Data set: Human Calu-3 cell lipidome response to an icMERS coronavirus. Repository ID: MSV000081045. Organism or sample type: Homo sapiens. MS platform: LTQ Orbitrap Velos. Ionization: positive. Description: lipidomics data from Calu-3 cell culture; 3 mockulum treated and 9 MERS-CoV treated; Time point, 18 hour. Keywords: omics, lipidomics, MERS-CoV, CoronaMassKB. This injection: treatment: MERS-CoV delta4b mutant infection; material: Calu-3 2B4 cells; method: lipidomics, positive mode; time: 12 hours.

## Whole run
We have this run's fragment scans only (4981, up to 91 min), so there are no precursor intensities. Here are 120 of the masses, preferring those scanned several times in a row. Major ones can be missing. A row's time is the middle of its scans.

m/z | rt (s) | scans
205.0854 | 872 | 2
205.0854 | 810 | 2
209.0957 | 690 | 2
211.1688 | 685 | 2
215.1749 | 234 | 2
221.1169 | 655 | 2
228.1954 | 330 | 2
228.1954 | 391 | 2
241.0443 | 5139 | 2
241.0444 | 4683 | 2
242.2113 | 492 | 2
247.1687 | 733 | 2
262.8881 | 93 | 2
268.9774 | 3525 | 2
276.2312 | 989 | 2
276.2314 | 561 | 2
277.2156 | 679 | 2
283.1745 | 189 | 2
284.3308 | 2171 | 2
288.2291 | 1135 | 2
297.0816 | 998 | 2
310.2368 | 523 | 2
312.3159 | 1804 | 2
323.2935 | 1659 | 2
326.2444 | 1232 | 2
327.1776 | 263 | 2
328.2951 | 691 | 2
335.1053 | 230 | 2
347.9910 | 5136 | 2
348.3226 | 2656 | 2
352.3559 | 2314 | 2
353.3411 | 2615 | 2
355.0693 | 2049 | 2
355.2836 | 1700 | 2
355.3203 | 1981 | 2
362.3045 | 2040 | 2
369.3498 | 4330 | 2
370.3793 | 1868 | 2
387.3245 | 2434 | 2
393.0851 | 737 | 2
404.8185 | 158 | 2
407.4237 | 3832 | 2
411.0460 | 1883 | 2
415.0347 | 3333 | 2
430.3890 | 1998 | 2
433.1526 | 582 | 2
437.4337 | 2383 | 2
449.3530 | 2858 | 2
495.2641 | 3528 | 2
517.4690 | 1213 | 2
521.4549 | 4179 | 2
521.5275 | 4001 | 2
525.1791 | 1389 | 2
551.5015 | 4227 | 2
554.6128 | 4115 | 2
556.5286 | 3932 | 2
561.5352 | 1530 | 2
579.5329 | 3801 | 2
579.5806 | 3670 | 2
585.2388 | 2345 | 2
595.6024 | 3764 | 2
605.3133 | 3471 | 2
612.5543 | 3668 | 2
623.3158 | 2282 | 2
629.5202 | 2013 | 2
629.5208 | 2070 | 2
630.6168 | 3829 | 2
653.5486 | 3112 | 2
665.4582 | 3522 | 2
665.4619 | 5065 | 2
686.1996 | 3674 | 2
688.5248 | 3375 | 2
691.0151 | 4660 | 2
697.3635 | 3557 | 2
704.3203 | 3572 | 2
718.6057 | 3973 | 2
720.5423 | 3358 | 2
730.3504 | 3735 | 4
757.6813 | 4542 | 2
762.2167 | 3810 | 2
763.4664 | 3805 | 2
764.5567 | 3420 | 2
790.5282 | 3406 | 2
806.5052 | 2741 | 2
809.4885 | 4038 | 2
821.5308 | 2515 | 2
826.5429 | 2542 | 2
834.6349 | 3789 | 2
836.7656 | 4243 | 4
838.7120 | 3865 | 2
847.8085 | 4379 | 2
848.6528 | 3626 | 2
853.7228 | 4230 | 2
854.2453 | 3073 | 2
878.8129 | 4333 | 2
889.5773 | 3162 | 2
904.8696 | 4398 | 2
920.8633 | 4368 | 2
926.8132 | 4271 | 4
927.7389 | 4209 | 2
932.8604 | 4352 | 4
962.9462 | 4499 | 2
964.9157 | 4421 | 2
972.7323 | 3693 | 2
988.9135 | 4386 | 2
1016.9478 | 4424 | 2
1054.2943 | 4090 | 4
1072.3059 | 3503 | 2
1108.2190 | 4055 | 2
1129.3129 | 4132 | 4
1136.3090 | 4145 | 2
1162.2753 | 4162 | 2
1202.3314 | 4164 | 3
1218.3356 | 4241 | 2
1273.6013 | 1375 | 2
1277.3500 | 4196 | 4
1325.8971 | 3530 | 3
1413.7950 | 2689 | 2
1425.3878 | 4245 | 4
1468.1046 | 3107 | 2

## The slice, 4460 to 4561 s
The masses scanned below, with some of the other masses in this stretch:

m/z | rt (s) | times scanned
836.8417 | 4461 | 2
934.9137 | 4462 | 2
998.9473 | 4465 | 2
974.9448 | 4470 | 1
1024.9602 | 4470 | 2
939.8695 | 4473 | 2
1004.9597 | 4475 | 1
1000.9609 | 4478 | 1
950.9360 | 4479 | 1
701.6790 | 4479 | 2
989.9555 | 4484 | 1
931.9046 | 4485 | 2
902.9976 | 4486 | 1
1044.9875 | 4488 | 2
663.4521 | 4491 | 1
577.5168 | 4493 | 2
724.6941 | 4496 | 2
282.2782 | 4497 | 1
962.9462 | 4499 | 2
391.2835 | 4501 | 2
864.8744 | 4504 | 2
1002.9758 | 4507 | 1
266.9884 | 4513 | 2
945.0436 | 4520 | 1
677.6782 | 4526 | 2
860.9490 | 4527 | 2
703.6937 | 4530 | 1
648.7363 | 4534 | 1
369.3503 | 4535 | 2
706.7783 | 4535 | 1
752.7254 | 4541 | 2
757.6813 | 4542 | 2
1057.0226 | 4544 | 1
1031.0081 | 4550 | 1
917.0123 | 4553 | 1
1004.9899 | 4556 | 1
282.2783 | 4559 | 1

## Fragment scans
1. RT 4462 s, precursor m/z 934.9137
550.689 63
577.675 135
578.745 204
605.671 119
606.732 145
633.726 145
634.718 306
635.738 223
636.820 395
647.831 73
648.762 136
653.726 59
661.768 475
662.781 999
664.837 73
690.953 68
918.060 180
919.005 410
Ion formula probably C60H120NO5+. This scan alone may not settle the call.

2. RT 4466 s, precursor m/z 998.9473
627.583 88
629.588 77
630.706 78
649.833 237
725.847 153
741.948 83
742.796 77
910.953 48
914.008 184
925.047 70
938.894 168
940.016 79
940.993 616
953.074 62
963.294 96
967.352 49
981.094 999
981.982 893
Composition C65H124NO5+; not identified further. This scan alone may not settle the call.

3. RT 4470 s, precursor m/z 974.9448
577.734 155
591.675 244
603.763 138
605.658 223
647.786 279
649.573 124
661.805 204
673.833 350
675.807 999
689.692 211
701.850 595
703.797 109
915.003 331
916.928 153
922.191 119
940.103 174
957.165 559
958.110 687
Ion formula probably C63H124NO5+.

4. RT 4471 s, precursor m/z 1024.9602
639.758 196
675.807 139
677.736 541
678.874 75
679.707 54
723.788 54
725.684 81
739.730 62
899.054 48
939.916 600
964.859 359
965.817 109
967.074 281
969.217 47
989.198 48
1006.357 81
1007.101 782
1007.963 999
Ion formula probably C67H126NO5+.

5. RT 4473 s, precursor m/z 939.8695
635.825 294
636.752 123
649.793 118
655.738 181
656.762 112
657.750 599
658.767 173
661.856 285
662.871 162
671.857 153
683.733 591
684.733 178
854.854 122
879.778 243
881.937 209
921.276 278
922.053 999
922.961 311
Ion formula probably C60H116NaO5+. This ion alone may not settle the call.

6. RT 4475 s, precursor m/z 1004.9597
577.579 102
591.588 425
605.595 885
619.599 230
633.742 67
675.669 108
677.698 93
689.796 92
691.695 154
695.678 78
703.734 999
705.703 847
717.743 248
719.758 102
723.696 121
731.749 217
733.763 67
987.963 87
Ion formula probably C64H126NO6+. This scan alone may not settle the call.

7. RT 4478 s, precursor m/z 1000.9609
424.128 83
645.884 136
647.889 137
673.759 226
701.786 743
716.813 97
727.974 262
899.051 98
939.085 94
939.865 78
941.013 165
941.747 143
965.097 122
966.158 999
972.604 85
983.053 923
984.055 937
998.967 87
Ion formula probably C65H126NO5+. This scan alone may not settle the call.

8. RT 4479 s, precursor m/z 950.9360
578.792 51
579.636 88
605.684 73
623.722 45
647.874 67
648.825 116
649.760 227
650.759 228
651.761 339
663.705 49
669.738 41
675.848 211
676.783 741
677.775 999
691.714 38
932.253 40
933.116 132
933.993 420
Ion formula probably C61H122NO5+. The selected precursor is its M+2 isotope peak.

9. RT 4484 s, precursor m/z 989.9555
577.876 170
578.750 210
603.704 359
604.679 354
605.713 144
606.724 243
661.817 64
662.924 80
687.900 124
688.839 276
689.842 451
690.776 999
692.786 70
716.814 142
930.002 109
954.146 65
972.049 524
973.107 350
Ion formula probably C63H125N2O5+. This ion alone may not settle the call.

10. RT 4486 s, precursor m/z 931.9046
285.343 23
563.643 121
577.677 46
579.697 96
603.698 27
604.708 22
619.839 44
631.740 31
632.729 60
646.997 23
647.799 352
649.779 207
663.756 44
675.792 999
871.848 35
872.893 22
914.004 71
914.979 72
Ion formula probably C61H119O5+. This scan alone may not settle the call.

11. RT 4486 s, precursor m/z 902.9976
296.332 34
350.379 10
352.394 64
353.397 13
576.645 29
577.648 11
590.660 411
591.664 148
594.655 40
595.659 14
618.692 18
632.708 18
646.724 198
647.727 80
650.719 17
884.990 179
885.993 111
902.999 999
Ion formula probably C62H128NO+. Confidence 0.57.
Annotated peaks:
- 296.332: C20H42N+
- 352.394: C24H50N+
- 576.645: C40H82N+
- 590.660: C41H84N+
- 594.655: C40H84NO+
- 618.692: C43H88N+
- 632.708: C44H90N+
- 646.724: C45H92N+
- 650.719: C44H92NO+
- 884.990: C62H126N+ (loss of H2O)
- 902.999: C62H128NO+ (precursor)
Ranked candidates for C62H127NO [M+H]+:
- CCCCCCCCCCCCCCCCCCCCCC[N+]([O-])(CCCCCCCCCCCCCCCCCC)CCCCCCCCCCCCCCCCCCCCCC (in silico): 0.17
- none of these: 0.83

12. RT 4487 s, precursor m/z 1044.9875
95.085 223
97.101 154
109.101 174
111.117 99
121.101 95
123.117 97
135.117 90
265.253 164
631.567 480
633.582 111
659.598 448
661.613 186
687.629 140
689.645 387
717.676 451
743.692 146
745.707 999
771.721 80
Ion formula probably C67H130NO6+.
Annotated peaks:
- 95.085: C7H11+
- 97.101: C7H13+
- 109.101: C8H13+
- 111.117: C8H15+
- 121.101: C9H13+
- 123.117: C9H15+
- 135.117: C10H15+
- 265.253: C18H33O+
- 631.567: C41H75O4+
- 633.582: C41H77O4+
- 659.598: C43H79O4+
- 661.613: C43H81O4+
- 687.629: C45H83O4+
- 689.645: C45H85O4+
- 717.676: C47H89O4+
- 743.692: C49H91O4+
- 745.707: C49H93O4+
- 771.721: C51H95O4+

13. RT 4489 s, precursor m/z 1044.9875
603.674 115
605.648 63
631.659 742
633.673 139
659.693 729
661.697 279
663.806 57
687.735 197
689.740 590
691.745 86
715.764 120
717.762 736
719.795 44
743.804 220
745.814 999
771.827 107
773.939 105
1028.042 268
Ion formula probably C67H130NO6+.

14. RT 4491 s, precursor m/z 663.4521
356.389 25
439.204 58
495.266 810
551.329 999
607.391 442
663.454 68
[M+H]+ of C42H63O4P; best candidate, uncertain: Tris(2,4-di-tert-butylphenyl)phosphate, CC(C)(C)c1ccc(OP(=O)(Oc2ccc(C(C)(C)C)cc2C(C)(C)C)Oc2ccc(C(C)(C)C)cc2C(C)(C)C)c(C(C)(C)C)c1. Confidence 0.54. Likely class: Organic phosphoric acids and derivatives.
Annotated peaks:
- 439.204: C26H32O4P+
- 495.266: C30H40O4P+
- 551.329: C34H48O4P+
- 607.391: C38H56O4P+ (loss of C4H8)
- 663.454: C42H64O4P+ (precursor)
Ranked candidates for C42H63O4P [M+H]+:
- Tris(2,4-di-tert-butylphenyl)phosphate, CC(C)(C)c1ccc(OP(=O)(Oc2ccc(C(C)(C)C)cc2C(C)(C)C)Oc2ccc(C(C)(C)C)cc2C(C)(C)C)c(C(C)(C)C)c1: 0.54
- tris(3,5-ditert-butylphenyl) phosphate, CC(C)(C)c1cc(OP(=O)(Oc2cc(C(C)(C)C)cc(C(C)(C)C)c2)Oc2cc(C(C)(C)C)cc(C(C)(C)C)c2)cc(C(C)(C)C)c1: 0.04
- none of these: 0.42

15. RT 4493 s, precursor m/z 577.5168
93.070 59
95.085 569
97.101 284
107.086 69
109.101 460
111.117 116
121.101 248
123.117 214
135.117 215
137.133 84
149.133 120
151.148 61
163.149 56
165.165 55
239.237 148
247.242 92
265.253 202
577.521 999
Composition C37H69O4+; not identified further. Confidence 1.00. Likely class: Glycerolipids.
Annotated peaks:
- 93.070: C7H9+
- 95.085: C7H11+
- 97.101: C7H13+
- 107.086: C8H11+
- 109.101: C8H13+
- 111.117: C8H15+
- 121.101: C9H13+
- 123.117: C9H15+
- 135.117: C10H15+
- 137.133: C10H17+
- 149.133: C11H17+
- 151.148: C11H19+
- 163.149: C12H19+
- 165.165: C12H21+
- 239.237: C16H31O+
- 247.242: C18H31+
- 265.253: C18H33O+
- 577.521: C37H69O4+ (precursor)

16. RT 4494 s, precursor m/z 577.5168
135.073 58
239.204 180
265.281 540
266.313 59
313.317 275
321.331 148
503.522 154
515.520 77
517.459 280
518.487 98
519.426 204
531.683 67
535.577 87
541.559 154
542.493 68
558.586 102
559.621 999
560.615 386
Composition C37H69O4+; not identified further. This scan alone may not settle the call.

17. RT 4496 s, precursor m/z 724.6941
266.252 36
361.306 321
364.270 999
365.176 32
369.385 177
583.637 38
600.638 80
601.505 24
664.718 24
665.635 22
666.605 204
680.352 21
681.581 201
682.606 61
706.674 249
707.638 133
Ion formula probably C49H90NO2+. This scan alone may not settle the call. Much of the strong signal is not assigned to this ion.

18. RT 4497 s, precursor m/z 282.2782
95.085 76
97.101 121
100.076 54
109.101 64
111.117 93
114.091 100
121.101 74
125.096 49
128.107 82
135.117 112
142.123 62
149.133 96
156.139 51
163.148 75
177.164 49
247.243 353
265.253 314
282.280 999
A weak lead: FA 18:1 amide, C18H35NO, [M+H]+. Confidence 0.61.
Annotated peaks:
- 95.085: C7H11+
- 97.101: C7H13+
- 100.076: C5H10NO+
- 109.101: C8H13+
- 111.117: C8H15+
- 114.091: C6H12NO+
- 121.101: C9H13+
- 125.096: C8H13O+
- 128.107: C7H14NO+
- 135.117: C10H15+
- 142.123: C8H16NO+
- 149.133: C11H17+
- 156.139: C9H18NO+
- 247.243: C18H31+ (loss of H2O + NH3)
- 265.253: C18H33O+ (loss of NH3)
- 282.280: C18H36NO+ (precursor)

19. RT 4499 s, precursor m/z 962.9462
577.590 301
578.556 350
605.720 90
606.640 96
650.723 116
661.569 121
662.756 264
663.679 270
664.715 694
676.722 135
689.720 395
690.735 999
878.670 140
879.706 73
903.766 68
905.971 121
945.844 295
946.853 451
Ion formula probably C62H124NO5+. This scan alone may not settle the call.

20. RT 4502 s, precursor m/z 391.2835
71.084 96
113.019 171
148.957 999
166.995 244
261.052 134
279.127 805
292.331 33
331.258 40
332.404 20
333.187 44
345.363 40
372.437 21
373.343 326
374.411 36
Ion formula probably C24H39O4+. This scan alone may not settle the call. Much of the strong signal is not assigned to this ion.

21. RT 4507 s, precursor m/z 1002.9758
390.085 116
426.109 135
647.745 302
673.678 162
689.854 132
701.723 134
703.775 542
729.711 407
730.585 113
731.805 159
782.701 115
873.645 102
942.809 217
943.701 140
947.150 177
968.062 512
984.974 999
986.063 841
Ion formula probably C65H128NO5+.

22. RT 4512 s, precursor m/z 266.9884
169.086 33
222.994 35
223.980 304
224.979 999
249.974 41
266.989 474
Likely inorganic or metal-containing ion. Confidence 0.80.

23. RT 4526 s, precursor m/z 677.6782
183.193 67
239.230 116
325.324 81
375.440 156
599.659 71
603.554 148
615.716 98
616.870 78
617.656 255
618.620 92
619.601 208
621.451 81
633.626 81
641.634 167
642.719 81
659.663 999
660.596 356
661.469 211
Ion formula probably C45H89O3+. This scan alone may not settle the call.

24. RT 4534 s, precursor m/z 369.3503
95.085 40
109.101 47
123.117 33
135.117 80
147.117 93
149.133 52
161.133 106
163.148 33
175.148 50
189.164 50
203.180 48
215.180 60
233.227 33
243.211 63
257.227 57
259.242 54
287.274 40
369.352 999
Composition C27H45+; not identified further. Confidence 1.00. Likely class: Steroids and steroid derivatives.
Annotated peaks:
- 95.085: C7H11+
- 109.101: C8H13+
- 123.117: C9H15+
- 135.117: C10H15+
- 147.117: C11H15+
- 149.133: C11H17+
- 161.133: C12H17+
- 163.148: C12H19+
- 175.148: C13H19+
- 189.164: C14H21+
- 203.180: C15H23+
- 215.180: C16H23+
- 233.227: C17H29+
- 243.211: C18H27+
- 257.227: C19H29+
- 259.242: C19H31+
- 287.274: C21H35+ (loss of C6H10)
- 369.352: C27H45+ (precursor)

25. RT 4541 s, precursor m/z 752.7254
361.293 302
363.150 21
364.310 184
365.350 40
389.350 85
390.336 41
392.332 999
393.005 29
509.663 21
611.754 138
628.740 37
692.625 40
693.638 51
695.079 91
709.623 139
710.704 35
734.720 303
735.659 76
Composition C51H94NO2+; not identified further. Confidence 0.95.
Annotated peaks:
- 390.336: C25H44NO2+
- 392.332: C28H42N+
- 734.720: C51H92NO+ (loss of H2O)

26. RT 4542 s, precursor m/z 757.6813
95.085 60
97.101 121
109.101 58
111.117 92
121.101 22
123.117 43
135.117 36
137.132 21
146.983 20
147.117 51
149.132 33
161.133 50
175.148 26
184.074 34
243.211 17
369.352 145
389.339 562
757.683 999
Likely the lipid CE 24:1 (C51H90O2, [M+Na]+). Confidence 0.72.
Annotated peaks:
- 95.085: C7H11+
- 97.101: C7H13+
- 109.101: C8H13+
- 111.117: C8H15+
- 123.117: C9H15+
- 135.117: C10H15+
- 147.117: C11H15+
- 149.132: C11H17+
- 161.133: C12H17+
- 175.148: C13H19+
- 369.352: C27H45+
- 389.339: C24H46NaO2+
- 757.683: C51H90NaO2+ (precursor)

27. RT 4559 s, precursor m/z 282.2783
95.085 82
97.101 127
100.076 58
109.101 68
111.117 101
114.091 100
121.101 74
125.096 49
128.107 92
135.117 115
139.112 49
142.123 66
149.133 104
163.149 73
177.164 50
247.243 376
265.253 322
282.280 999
FA 18:1 amide, C18H35NO, [M+H]+ (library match). The chain is known only by its carbons and double bonds. Class: fatty acid amide.
Annotated peaks:
- 95.085: C7H11+
- 97.101: C7H13+
- 100.076: C5H10NO+
- 109.101: C8H13+
- 111.117: C8H15+
- 114.091: C6H12NO+
- 121.101: C9H13+
- 125.096: C8H13O+
- 128.107: C7H14NO+
- 135.117: C10H15+
- 139.112: C9H15O+
- 142.123: C8H16NO+
- 149.133: C11H17+
- 247.243: C18H31+ (loss of H2O + NH3)
- 265.253: C18H33O+ (loss of NH3)
- 282.280: C18H36NO+ (precursor)

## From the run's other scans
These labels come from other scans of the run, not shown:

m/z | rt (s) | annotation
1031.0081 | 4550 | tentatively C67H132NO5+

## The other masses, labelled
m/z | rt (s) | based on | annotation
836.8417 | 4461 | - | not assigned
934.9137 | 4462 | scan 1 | tentatively C60H120NO5+
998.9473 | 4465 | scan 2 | probably C65H124NO5+
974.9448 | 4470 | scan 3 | tentatively C63H124NO5+
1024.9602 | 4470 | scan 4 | tentatively C67H126NO5+
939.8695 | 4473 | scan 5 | tentatively C60H116NaO5+
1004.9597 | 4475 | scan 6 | tentatively C64H126NO6+
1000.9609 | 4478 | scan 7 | tentatively C65H126NO5+
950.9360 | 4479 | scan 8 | perhaps an isotope peak of C61H122NO5+
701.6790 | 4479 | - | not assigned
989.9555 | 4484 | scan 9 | tentatively C63H125N2O5+
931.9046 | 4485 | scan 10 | tentatively C61H119O5+
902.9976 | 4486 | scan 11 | tentatively C62H128NO+
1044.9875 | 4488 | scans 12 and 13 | tentatively C67H130NO6+
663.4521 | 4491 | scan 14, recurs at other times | tentatively Tris(2,4-di-tert-butylphenyl)phosphate, C42H63O4P [M+H]+, usually a lab contaminant (perhaps background, or a peak's tail)
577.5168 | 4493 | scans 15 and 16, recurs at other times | C37H69O4+ (perhaps background, or a peak's tail)
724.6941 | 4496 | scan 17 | tentatively C49H90NO2+ (the spectrum may be mixed)
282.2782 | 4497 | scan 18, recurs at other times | tentatively FA 18:1 amide, C18H35NO [M+H]+, usually a lab contaminant (perhaps background, or a peak's tail)
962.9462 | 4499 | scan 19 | tentatively C62H124NO5+
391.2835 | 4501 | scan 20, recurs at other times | tentatively C24H39O4+ (the spectrum may be mixed) (perhaps background, or a peak's tail)
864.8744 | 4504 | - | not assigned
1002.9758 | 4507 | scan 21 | tentatively C65H128NO5+
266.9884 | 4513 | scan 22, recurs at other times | probably an inorganic or metal-containing ion (perhaps background, or a peak's tail)
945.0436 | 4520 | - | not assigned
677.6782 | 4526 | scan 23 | tentatively C45H89O3+
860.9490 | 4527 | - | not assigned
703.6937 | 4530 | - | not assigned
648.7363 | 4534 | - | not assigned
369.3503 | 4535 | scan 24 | C27H45+
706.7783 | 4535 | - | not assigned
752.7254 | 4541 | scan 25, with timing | probably [M+NH4]+ of the molecule that gives 757.6813 (likely CE 24:1)
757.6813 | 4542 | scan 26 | likely CE 24:1, C51H90O2 [M+Na]+
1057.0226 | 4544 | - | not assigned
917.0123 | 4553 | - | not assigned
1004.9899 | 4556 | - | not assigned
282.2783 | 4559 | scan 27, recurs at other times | putatively FA 18:1 amide, C18H35NO [M+H]+, usually a lab contaminant (perhaps background, or a peak's tail)

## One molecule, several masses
- At 4542 s, 2 masses probably come from one molecule, likely CE 24:1 (C51H90O2): 757.6813 [M+Na]+ and 752.7254 [M+NH4]+.